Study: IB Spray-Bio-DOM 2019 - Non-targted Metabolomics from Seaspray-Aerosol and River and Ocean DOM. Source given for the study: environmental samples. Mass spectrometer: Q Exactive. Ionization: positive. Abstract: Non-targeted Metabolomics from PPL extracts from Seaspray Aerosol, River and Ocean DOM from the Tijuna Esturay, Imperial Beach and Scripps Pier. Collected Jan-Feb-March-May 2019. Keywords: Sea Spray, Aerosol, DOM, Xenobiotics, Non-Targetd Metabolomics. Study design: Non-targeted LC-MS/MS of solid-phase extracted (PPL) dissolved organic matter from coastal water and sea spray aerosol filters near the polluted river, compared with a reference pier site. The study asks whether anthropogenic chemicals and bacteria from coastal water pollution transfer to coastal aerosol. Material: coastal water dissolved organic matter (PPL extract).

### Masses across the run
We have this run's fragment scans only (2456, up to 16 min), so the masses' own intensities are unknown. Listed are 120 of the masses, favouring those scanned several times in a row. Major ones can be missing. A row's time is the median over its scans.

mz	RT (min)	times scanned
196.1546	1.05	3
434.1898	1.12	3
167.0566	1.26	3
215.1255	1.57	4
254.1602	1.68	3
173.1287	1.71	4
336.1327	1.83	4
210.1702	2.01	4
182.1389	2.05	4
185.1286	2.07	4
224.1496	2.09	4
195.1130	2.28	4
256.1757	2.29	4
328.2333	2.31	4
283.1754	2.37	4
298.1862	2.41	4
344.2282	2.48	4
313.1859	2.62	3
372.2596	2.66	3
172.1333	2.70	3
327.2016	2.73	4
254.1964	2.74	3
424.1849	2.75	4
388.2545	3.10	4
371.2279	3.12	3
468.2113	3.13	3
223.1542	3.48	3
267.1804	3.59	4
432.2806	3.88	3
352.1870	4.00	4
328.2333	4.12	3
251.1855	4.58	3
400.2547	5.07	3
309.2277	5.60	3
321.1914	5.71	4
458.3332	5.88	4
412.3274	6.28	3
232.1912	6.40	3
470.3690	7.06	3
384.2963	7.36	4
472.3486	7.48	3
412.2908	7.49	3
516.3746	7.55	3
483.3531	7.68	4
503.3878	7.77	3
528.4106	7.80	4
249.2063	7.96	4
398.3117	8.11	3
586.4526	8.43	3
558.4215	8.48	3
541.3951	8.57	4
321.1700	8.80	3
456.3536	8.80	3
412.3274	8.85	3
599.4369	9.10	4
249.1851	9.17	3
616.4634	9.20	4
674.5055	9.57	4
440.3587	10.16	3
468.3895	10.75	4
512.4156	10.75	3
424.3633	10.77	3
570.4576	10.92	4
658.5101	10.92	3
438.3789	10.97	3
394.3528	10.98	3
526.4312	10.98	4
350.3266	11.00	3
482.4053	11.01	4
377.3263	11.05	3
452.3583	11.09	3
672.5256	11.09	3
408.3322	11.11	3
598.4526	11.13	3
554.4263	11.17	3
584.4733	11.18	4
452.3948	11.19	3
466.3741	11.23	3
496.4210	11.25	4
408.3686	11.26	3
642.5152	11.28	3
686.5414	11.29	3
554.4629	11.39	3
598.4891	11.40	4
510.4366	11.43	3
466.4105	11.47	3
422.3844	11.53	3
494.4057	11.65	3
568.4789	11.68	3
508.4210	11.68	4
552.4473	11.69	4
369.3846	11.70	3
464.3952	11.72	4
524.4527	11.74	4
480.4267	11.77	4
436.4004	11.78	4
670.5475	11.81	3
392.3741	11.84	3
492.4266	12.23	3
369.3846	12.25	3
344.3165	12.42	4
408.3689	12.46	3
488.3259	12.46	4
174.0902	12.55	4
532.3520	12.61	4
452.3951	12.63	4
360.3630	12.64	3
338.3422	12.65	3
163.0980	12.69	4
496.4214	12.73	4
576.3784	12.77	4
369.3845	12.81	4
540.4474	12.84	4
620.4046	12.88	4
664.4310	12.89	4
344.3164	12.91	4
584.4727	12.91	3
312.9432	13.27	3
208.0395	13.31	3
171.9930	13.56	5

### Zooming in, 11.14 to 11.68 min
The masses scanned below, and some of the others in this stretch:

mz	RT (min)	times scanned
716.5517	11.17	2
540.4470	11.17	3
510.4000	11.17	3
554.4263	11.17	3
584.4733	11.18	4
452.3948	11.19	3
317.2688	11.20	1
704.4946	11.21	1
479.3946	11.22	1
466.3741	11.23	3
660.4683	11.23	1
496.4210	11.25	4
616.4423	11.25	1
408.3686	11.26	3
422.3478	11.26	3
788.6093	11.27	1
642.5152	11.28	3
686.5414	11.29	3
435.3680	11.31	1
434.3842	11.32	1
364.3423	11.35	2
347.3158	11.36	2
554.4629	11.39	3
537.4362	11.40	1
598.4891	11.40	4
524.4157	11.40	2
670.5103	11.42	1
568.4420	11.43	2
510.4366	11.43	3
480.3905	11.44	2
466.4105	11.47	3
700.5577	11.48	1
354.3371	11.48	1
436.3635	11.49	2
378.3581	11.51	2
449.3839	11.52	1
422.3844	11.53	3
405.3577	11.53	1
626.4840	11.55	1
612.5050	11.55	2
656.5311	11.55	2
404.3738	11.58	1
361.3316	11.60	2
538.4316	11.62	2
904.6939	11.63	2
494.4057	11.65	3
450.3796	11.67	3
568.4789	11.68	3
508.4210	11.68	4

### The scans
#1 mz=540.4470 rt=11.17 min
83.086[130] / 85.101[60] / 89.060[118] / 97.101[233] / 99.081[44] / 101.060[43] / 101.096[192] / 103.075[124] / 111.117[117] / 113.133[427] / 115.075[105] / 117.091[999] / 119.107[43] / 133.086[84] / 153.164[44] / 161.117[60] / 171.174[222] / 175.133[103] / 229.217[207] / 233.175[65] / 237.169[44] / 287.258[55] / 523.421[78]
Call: Ion C28H62NO8+, likely [M+NH4]+ of C28H58O8; structure open. Likely class: Organooxygen compounds.
Peak formulas, by exact mass:
  83.086 C6H11+
  85.101 C6H13+
  97.101 C7H13+
  99.081 C6H11O+
  101.060 C5H9O2+
  101.096 C6H13O+
  103.075 C5H11O2+
  111.117 C8H15+
  113.133 C8H17+
  115.075 C6H11O2+
  117.091 C6H13O2+
  119.107 C6H15O2+
  153.164 C11H21+
  161.117 C8H17O3+
  171.174 C11H23O+
  175.133 C9H19O3+
  229.217 C14H29O2+
  233.175 C12H25O4+
  237.169 C11H25O5+
  287.258 C17H35O3+
  523.421 C28H59O8+ (loss of NH3)

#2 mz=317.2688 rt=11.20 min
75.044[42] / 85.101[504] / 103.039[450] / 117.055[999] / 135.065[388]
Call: Ion C18H37O4+, likely [M+H]+ of C18H36O4; structure open.
Peak formulas, by exact mass:
  75.044 C3H7O2+
  85.101 C6H13+
  103.039 C4H7O3+
  117.055 C5H9O3+
  135.065 C5H11O4+ (loss of C13H26)

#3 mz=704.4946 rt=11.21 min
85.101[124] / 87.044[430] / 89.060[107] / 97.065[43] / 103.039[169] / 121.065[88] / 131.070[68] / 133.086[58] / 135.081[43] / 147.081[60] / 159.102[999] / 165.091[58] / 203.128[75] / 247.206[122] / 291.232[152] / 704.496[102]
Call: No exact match. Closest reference: Nonoxynol-9, CCCCCCCCCc1ccc(OCCOCCOCCOCCOCCOCCOCCOCCOCCO)cc1 ([M+NH4]+ 634.4525), shifted by +70.0419 (+C4H6O). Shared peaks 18, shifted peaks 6. That gives C37H66O11 ([M+NH4]+). Treat the relationship as a lead only.
Peak formulas, by exact mass:
  85.101 C6H13+
  87.044 C4H7O2+
  121.065 C8H9O+
  131.070 C6H11O3+
  135.081 C9H11O+
  147.081 C10H11O+
  159.102 C8H15O3+
  165.091 C10H13O2+
  203.128 C10H19O4+
  247.206 C17H27O+
  291.232 C19H31O2+
  704.496 precursor

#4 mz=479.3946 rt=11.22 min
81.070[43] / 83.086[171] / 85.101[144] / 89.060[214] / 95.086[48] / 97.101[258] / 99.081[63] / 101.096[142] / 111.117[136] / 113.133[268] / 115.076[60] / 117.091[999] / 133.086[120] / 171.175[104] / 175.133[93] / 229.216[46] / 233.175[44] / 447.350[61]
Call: Ion C26H55O7+, likely [M+H]+ of C26H54O7; structure open. Likely class: Organooxygen compounds.
Ranked candidates for C26H54O7 [M+H]+:
  CCCCCCCCOC(C)COC(C)COC(C)COC(C)COC(C)COC(C)CO, p=0.18
  CCCCCCCCOCC(C)OCC(C)OCC(C)OCC(C)OCC(C)OCC(C)O (in silico), p=0.09
  other, p=0.73
Peak formulas, by exact mass:
  81.070 C6H9+
  83.086 C6H11+
  85.101 C6H13+
  95.086 C7H11+
  97.101 C7H13+
  99.081 C6H11O+
  101.096 C6H13O+
  111.117 C8H15+
  113.133 C8H17+
  115.076 C6H11O2+
  117.091 C6H13O2+
  171.175 C11H23O+
  175.133 C9H19O3+
  229.216 C14H29O2+
  233.175 C12H25O4+

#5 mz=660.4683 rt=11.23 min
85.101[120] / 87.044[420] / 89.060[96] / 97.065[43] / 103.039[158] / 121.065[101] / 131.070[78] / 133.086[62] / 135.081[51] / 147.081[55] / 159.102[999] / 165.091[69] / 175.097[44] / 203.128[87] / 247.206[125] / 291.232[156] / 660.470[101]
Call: Ion C35H66NO10+, likely [M+NH4]+ of C35H62O10; structure open. Likely class: Phenol ethers.
Ranked candidates for C35H62O10 [M+NH4]+:
  C=COCCOCCOCCOCCOCCOCCOCCOCCOCCOc1ccc(CCCCCCCCC)cc1, p=0.13
  CCCCCCCCCc1ccc(OCCOCCOCCOCCOCCOCCOCCOCC(=O)OCCCC)cc1 (in silico), p=0.11
  other, p=0.76
Peak formulas, by exact mass:
  85.101 C6H13+
  87.044 C4H7O2+
  97.065 C6H9O+
  103.039 C4H7O3+
  121.065 C8H9O+
  131.070 C6H11O3+
  135.081 C9H11O+
  147.081 C10H11O+
  159.102 C8H15O3+
  165.091 C10H13O2+
  175.097 C8H15O4+
  203.128 C10H19O4+
  247.206 C17H27O+
  291.232 C19H31O2+
  660.470 precursor

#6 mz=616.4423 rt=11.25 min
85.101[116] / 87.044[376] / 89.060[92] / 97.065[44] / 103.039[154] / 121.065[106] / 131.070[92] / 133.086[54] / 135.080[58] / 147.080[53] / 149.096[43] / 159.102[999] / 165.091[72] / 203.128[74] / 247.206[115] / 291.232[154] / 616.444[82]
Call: Ion C33H62NO9+, likely [M+NH4]+ of C33H58O9; structure open. Likely class: Phenol ethers.
Peak formulas, by exact mass:
  85.101 C6H13+
  87.044 C4H7O2+
  97.065 C6H9O+
  103.039 C4H7O3+
  121.065 C8H9O+
  131.070 C6H11O3+
  135.080 C9H11O+
  147.080 C10H11O+
  149.096 C10H13O+
  159.102 C8H15O3+
  165.091 C10H13O2+
  203.128 C10H19O4+
  247.206 C17H27O+
  291.232 C19H31O2+
  616.444 precursor

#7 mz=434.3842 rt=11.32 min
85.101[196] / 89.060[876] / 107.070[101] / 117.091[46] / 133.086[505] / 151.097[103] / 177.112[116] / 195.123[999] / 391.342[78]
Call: Ion formula C24H52NO5+; adduct and structure open. Likely class: Organooxygen compounds.
Peak formulas, by exact mass:
  85.101 C6H13+
  107.070 C4H11O3+
  117.091 C6H13O2+
  151.097 C6H15O4+
  195.123 C8H19O5+
  391.342 C22H47O5+ (loss of C2H5N)

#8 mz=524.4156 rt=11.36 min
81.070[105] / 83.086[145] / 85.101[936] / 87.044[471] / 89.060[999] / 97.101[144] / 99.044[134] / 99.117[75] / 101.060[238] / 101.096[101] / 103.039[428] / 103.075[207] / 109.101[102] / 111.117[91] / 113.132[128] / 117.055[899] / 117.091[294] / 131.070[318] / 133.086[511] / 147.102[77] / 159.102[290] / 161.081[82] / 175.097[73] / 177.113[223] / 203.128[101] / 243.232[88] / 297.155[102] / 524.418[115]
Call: Ion C27H58NO8+, likely [M+NH4]+ of C27H54O8; structure open.
Ranked candidates for C27H54O8 [M+NH4]+:
  CCCCCCCCCCCCCOCCOCCOCCOCCOCCOCCC(=O)OC, p=0.10
  other, p=0.90
Peak formulas, by exact mass:
  81.070 C6H9+
  83.086 C6H11+
  85.101 C6H13+
  87.044 C4H7O2+
  97.101 C7H13+
  99.044 C5H7O2+
  99.117 C7H15+
  101.060 C5H9O2+
  101.096 C6H13O+
  103.039 C4H7O3+
  103.075 C5H11O2+
  109.101 C8H13+
  111.117 C8H15+
  113.132 C8H17+
  117.055 C5H9O3+
  117.091 C6H13O2+
  131.070 C6H11O3+
  147.102 C7H15O3+
  159.102 C8H15O3+
  161.081 C7H13O4+
  175.097 C8H15O4+
  203.128 C10H19O4+
  243.232 C15H31O2+
  297.155 C12H25O8+
  524.418 precursor

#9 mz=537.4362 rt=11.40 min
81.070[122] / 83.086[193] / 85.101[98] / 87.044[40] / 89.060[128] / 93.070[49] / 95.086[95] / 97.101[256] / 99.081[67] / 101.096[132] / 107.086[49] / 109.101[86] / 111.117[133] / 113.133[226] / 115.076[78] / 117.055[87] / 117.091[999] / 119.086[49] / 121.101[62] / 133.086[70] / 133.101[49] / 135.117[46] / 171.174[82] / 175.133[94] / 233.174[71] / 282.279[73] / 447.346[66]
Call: Ion C29H61O8+, likely [M+H]+ of C29H60O8; structure open. Likely class: Organooxygen compounds.
Ranked candidates for C29H60O8 [M+H]+:
  CCCCCCCCOCC(C)OCC(C)OCC(C)OCC(C)OCC(C)OCC(C)OCC(C)O (in silico), p=0.13
  other, p=0.87
Peak formulas, by exact mass:
  81.070 C6H9+
  83.086 C6H11+
  85.101 C6H13+
  87.044 C4H7O2+
  93.070 C7H9+
  95.086 C7H11+
  97.101 C7H13+
  99.081 C6H11O+
  101.096 C6H13O+
  107.086 C8H11+
  109.101 C8H13+
  111.117 C8H15+
  113.133 C8H17+
  115.076 C6H11O2+
  117.055 C5H9O3+
  117.091 C6H13O2+
  119.086 C9H11+
  121.101 C9H13+
  135.117 C10H15+
  171.174 C11H23O+
  175.133 C9H19O3+
  233.174 C12H25O4+

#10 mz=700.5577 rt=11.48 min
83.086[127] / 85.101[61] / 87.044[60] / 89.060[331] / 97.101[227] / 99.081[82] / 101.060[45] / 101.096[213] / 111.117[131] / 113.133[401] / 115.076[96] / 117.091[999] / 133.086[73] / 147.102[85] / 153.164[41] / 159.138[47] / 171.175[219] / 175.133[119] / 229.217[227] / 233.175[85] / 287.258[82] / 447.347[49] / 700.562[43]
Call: Ion C36H78NO11+, likely [M+NH4]+ of C36H74O11; structure open. Likely class: Organooxygen compounds.
Ranked candidates for C36H74O11 [M+NH4]+:
  CCCCCCCCOCC(C)OCC(C)OCC(C)OCC(C)OCC(C)OCC(C)OCC(C)OCC(C)OCCOCCO (in silico), p=0.17
  other, p=0.83
Peak formulas, by exact mass:
  83.086 C6H11+
  85.101 C6H13+
  87.044 C4H7O2+
  89.060 C4H9O2+
  97.101 C7H13+
  99.081 C6H11O+
  101.060 C5H9O2+
  101.096 C6H13O+
  111.117 C8H15+
  113.133 C8H17+
  115.076 C6H11O2+
  117.091 C6H13O2+
  147.102 C7H15O3+
  153.164 C11H21+
  159.138 C9H19O2+
  171.175 C11H23O+
  175.133 C9H19O3+
  229.217 C14H29O2+
  233.175 C12H25O4+
  287.258 C17H35O3+
  700.562 precursor

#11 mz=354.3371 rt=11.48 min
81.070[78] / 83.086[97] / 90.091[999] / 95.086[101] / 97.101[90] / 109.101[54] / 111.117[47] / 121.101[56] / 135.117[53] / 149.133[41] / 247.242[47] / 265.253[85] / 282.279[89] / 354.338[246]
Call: Ion formula C22H44NO2+; adduct and structure open.
Peak formulas, by exact mass:
  81.070 C6H9+
  83.086 C6H11+
  90.091 C4H12NO+
  95.086 C7H11+
  97.101 C7H13+
  109.101 C8H13+
  111.117 C8H15+
  121.101 C9H13+
  135.117 C10H15+
  149.133 C11H17+
  265.253 C18H33O+ (loss of C4H11NO)
  282.279 C18H36NO+ (loss of C4H8O)
  354.338 precursor

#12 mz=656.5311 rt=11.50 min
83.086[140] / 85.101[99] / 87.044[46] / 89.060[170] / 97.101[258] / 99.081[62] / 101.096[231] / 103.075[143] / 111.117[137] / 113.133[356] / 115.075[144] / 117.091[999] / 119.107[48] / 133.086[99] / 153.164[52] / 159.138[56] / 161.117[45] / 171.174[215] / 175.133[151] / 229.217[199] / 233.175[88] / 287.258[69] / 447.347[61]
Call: Ion C34H74NO10+, likely [M+NH4]+ of C34H70O10; structure open. Likely class: Organooxygen compounds.
Peak formulas, by exact mass:
  83.086 C6H11+
  85.101 C6H13+
  87.044 C4H7O2+
  97.101 C7H13+
  99.081 C6H11O+
  101.096 C6H13O+
  103.075 C5H11O2+
  111.117 C8H15+
  113.133 C8H17+
  115.075 C6H11O2+
  117.091 C6H13O2+
  119.107 C6H15O2+
  153.164 C11H21+
  159.138 C9H19O2+
  161.117 C8H17O3+
  171.174 C11H23O+
  175.133 C9H19O3+
  229.217 C14H29O2+
  233.175 C12H25O4+
  287.258 C17H35O3+

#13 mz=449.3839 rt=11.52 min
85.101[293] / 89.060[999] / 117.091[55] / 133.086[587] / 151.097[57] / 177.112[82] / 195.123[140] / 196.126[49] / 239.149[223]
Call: Tentatively CCCCCCCCCCCCCCCOCCOCCOCCOCCOCCO or a related isomer (C25H52O6, [M+H]+). Likely class: Organooxygen compounds.
Peak formulas, by exact mass:
  85.101 C6H13+
  117.091 C6H13O2+
  151.097 C6H15O4+
  195.123 C8H19O5+
  239.149 C10H23O6+

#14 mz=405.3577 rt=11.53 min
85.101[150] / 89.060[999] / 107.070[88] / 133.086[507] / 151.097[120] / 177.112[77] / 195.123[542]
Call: Tentatively 2-[2-[2-(2-pentadecoxyethoxy)ethoxy]ethoxy]ethanol, CCCCCCCCCCCCCCCOCCOCCOCCOCCO or a related isomer (C23H48O5, [M+H]+). Likely class: Organooxygen compounds.
Peak formulas, by exact mass:
  85.101 C6H13+
  107.070 C4H11O3+
  151.097 C6H15O4+
  195.123 C8H19O5+

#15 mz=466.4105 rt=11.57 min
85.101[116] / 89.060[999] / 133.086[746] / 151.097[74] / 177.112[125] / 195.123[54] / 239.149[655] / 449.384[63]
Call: Elutes with scan 13, and together they fit one molecule, C25H52O6, as [M+H]+ there and [M+NH4]+ here. Tentatively CCCCCCCCCCCCCCCOCCOCCOCCOCCOCCO or a related isomer (C25H52O6, [M+NH4]+). Likely class: Organooxygen compounds.
Peak formulas, by exact mass:
  85.101 C6H13+
  151.097 C6H15O4+
  195.123 C8H19O5+
  239.149 C10H23O6+
  449.384 C25H53O6+ (loss of NH3)

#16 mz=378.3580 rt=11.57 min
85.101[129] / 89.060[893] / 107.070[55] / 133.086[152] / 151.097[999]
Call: Tentatively 2-[2-(2-pentadecoxyethoxy)ethoxy]ethanol, CCCCCCCCCCCCCCCOCCOCCOCCO or a related isomer (C21H44O4, [M+NH4]+). Likely class: Organooxygen compounds.
Peak formulas, by exact mass:
  85.101 C6H13+
  107.070 C4H11O3+
  151.097 C6H15O4+

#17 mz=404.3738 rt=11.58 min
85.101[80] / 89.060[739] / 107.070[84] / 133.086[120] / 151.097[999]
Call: Ion formula C23H50NO4+; adduct and structure open. This ion alone may not settle the call.
Peak formulas, by exact mass:
  85.101 C6H13+
  107.070 C4H11O3+
  151.097 C6H15O4+

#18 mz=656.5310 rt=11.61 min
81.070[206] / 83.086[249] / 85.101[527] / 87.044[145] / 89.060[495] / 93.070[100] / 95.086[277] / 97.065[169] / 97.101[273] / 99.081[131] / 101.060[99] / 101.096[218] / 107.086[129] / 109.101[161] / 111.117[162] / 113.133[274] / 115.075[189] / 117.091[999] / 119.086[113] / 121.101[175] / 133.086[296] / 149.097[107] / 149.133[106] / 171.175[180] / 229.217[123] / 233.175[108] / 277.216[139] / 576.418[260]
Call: Tentatively CCCCCCCCCCCCCOCC(C)OCC(C)OCC(C)OCCOCCOCCOCCOCCOCCO or a related isomer (C34H70O10, [M+NH4]+). Likely class: Organooxygen compounds.
Peak formulas, by exact mass:
  81.070 C6H9+
  83.086 C6H11+
  85.101 C6H13+
  87.044 C4H7O2+
  93.070 C7H9+
  95.086 C7H11+
  97.065 C6H9O+
  97.101 C7H13+
  99.081 C6H11O+
  101.060 C5H9O2+
  101.096 C6H13O+
  107.086 C8H11+
  109.101 C8H13+
  111.117 C8H15+
  113.133 C8H17+
  115.075 C6H11O2+
  117.091 C6H13O2+
  119.086 C9H11+
  121.101 C9H13+
  149.097 C10H13O+
  149.133 C11H17+
  171.175 C11H23O+
  229.217 C14H29O2+
  233.175 C12H25O4+
  277.216 C18H29O2+

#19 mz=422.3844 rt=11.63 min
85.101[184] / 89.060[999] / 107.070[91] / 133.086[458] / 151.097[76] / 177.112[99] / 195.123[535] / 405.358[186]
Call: Elutes with scan 14, and together they fit one molecule, C23H48O5, as [M+H]+ there and [M+NH4]+ here. Tentatively 2-[2-[2-(2-pentadecoxyethoxy)ethoxy]ethoxy]ethanol, CCCCCCCCCCCCCCCOCCOCCOCCOCCO or a related isomer (C23H48O5, [M+NH4]+). Likely class: Organooxygen compounds.
Peak formulas, by exact mass:
  85.101 C6H13+
  107.070 C4H11O3+
  151.097 C6H15O4+
  195.123 C8H19O5+
  405.358 C23H49O5+ (loss of NH3)

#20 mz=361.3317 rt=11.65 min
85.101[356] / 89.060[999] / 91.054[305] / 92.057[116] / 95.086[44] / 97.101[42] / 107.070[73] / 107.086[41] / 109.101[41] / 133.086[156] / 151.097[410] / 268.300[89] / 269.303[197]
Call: Comes out with scan 16, and together they fit one molecule, C21H44O4, as [M+NH4]+ there and [M+H]+ here. So this ion is probably C21H45O4+.
Ranked candidates for C21H44O4 [M+H]+:
  2-[2-(2-pentadecoxyethoxy)ethoxy]ethanol, CCCCCCCCCCCCCCCOCCOCCOCCO, p=0.47
  other, p=0.53
Peak formulas, by exact mass:
  85.101 C6H13+
  91.054 C7H7+
  95.086 C7H11+
  97.101 C7H13+
  107.070 C4H11O3+
  107.086 C8H11+
  109.101 C8H13+
  151.097 C6H15O4+

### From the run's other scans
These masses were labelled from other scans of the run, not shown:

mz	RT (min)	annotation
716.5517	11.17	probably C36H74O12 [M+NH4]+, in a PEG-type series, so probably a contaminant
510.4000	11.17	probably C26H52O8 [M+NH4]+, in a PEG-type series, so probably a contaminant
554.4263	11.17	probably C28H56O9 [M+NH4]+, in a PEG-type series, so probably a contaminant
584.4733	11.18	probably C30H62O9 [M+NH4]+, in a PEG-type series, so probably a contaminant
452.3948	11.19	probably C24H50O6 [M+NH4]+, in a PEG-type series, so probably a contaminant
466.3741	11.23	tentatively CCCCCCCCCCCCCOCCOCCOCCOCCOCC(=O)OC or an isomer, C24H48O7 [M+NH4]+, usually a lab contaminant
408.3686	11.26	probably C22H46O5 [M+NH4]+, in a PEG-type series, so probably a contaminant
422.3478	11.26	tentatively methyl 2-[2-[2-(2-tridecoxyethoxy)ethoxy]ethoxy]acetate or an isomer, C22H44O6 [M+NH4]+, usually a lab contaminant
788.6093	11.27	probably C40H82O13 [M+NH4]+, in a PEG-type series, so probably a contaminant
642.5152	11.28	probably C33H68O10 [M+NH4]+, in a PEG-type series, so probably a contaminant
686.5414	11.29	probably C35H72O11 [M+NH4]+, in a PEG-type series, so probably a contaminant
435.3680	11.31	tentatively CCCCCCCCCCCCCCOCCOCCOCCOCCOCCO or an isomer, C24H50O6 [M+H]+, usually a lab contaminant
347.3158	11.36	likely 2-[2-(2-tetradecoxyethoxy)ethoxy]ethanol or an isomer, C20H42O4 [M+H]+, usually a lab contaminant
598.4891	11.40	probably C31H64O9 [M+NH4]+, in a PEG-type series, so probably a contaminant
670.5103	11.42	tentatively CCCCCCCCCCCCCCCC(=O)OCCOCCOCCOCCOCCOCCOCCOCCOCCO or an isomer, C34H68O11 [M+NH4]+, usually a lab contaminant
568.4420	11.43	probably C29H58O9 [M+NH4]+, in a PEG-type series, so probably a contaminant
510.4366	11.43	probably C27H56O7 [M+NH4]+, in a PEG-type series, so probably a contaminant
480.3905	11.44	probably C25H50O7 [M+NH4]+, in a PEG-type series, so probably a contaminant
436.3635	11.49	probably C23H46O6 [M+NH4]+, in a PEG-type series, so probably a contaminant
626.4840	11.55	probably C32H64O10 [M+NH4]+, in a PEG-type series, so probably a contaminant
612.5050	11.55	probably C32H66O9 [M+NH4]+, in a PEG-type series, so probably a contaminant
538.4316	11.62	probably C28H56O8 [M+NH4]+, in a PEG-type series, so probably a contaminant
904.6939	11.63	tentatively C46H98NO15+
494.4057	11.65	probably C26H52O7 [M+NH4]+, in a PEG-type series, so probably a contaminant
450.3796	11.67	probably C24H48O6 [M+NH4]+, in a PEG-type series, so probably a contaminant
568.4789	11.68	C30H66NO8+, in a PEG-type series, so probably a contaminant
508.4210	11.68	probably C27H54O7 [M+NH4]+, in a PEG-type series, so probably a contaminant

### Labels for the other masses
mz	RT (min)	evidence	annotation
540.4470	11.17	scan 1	probably C28H58O8 [M+NH4]+, in a PEG-type series, so probably a contaminant
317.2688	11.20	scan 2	probably C18H36O4 [M+H]+
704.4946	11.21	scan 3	probably C37H66O11 [M+NH4]+, in a PEG-type series, so probably a contaminant
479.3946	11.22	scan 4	probably C26H54O7 [M+H]+
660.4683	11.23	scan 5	probably C35H62O10 [M+NH4]+, in a PEG-type series, so probably a contaminant
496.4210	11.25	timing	probably [M+NH4]+ of the molecule that gives 479.3946 (C26H54O7)
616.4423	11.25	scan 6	probably C33H58O9 [M+NH4]+, in a PEG-type series, so probably a contaminant
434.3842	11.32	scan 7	C24H52NO5+
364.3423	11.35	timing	probably [M+NH4]+ of the molecule that gives 347.3158 (likely 2-[2-(2-tetradecoxyethoxy)ethoxy]ethanol or an isomer), usually a lab contaminant
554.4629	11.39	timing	probably [M+NH4]+ of the molecule that gives 537.4362 (C29H60O8)
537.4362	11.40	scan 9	probably C29H60O8 [M+H]+
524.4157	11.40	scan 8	probably C27H54O8 [M+NH4]+, in a PEG-type series, so probably a contaminant
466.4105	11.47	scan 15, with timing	probably [M+NH4]+ of the molecule that gives 449.3839 (tentatively CCCCCCCCCCCCCCCOCCOCCOCCOCCOCCO or an isomer), usually a lab contaminant
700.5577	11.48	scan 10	probably C36H74O11 [M+NH4]+, in a PEG-type series, so probably a contaminant
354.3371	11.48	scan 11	C22H44NO2+
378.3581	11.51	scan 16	tentatively 2-[2-(2-pentadecoxyethoxy)ethoxy]ethanol or an isomer, C21H44O4 [M+NH4]+, usually a lab contaminant
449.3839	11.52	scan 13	tentatively CCCCCCCCCCCCCCCOCCOCCOCCOCCOCCO or an isomer, C25H52O6 [M+H]+, usually a lab contaminant
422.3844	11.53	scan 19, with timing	probably [M+NH4]+ of the molecule that gives 405.3577 (C23H48O5), usually a lab contaminant
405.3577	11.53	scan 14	tentatively 2-[2-[2-(2-pentadecoxyethoxy)ethoxy]ethoxy]ethanol or an isomer, C23H48O5 [M+H]+, usually a lab contaminant
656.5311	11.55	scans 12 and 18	tentatively CCCCCCCCCCCCCOCC(C)OCC(C)OCC(C)OCCOCCOCCOCCOCCOCCO or an isomer, C34H70O10 [M+NH4]+, usually a lab contaminant
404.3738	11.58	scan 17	probably C23H50NO4+
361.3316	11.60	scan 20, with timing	probably [M+H]+ of the molecule that gives 378.3581 (tentatively 2-[2-(2-pentadecoxyethoxy)ethoxy]ethanol or an isomer), usually a lab contaminant

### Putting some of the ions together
- At 11.22 min, 2 masses probably come from one molecule, C26H54O7: 479.3946 [M+H]+ and 496.4210 [M+NH4]+.
- At 11.36 min, 2 masses probably come from one molecule, likely 2-[2-(2-tetradecoxyethoxy)ethoxy]ethanol or an isomer (C20H42O4), usually a lab contaminant: 347.3158 [M+H]+ and 364.3423 [M+NH4]+.
- At 11.40 min, 2 masses probably come from one molecule, C29H60O8: 537.4362 [M+H]+ and 554.4629 [M+NH4]+.
- At 11.51 min, 2 masses probably come from one molecule, tentatively 2-[2-(2-pentadecoxyethoxy)ethoxy]ethanol or an isomer (C21H44O4), usually a lab contaminant: 378.3581 [M+NH4]+ and 361.3316 [M+H]+.
- At 11.52 min, 2 masses probably come from one molecule, tentatively CCCCCCCCCCCCCCCOCCOCCOCCOCCOCCO or an isomer (C25H52O6), usually a lab contaminant: 449.3839 [M+H]+ and 466.4105 [M+NH4]+.
- At 11.53 min, 2 masses probably come from one molecule, tentatively 2-[2-[2-(2-pentadecoxyethoxy)ethoxy]ethoxy]ethanol or an isomer (C23H48O5), usually a lab contaminant: 405.3577 [M+H]+ and 422.3844 [M+NH4]+.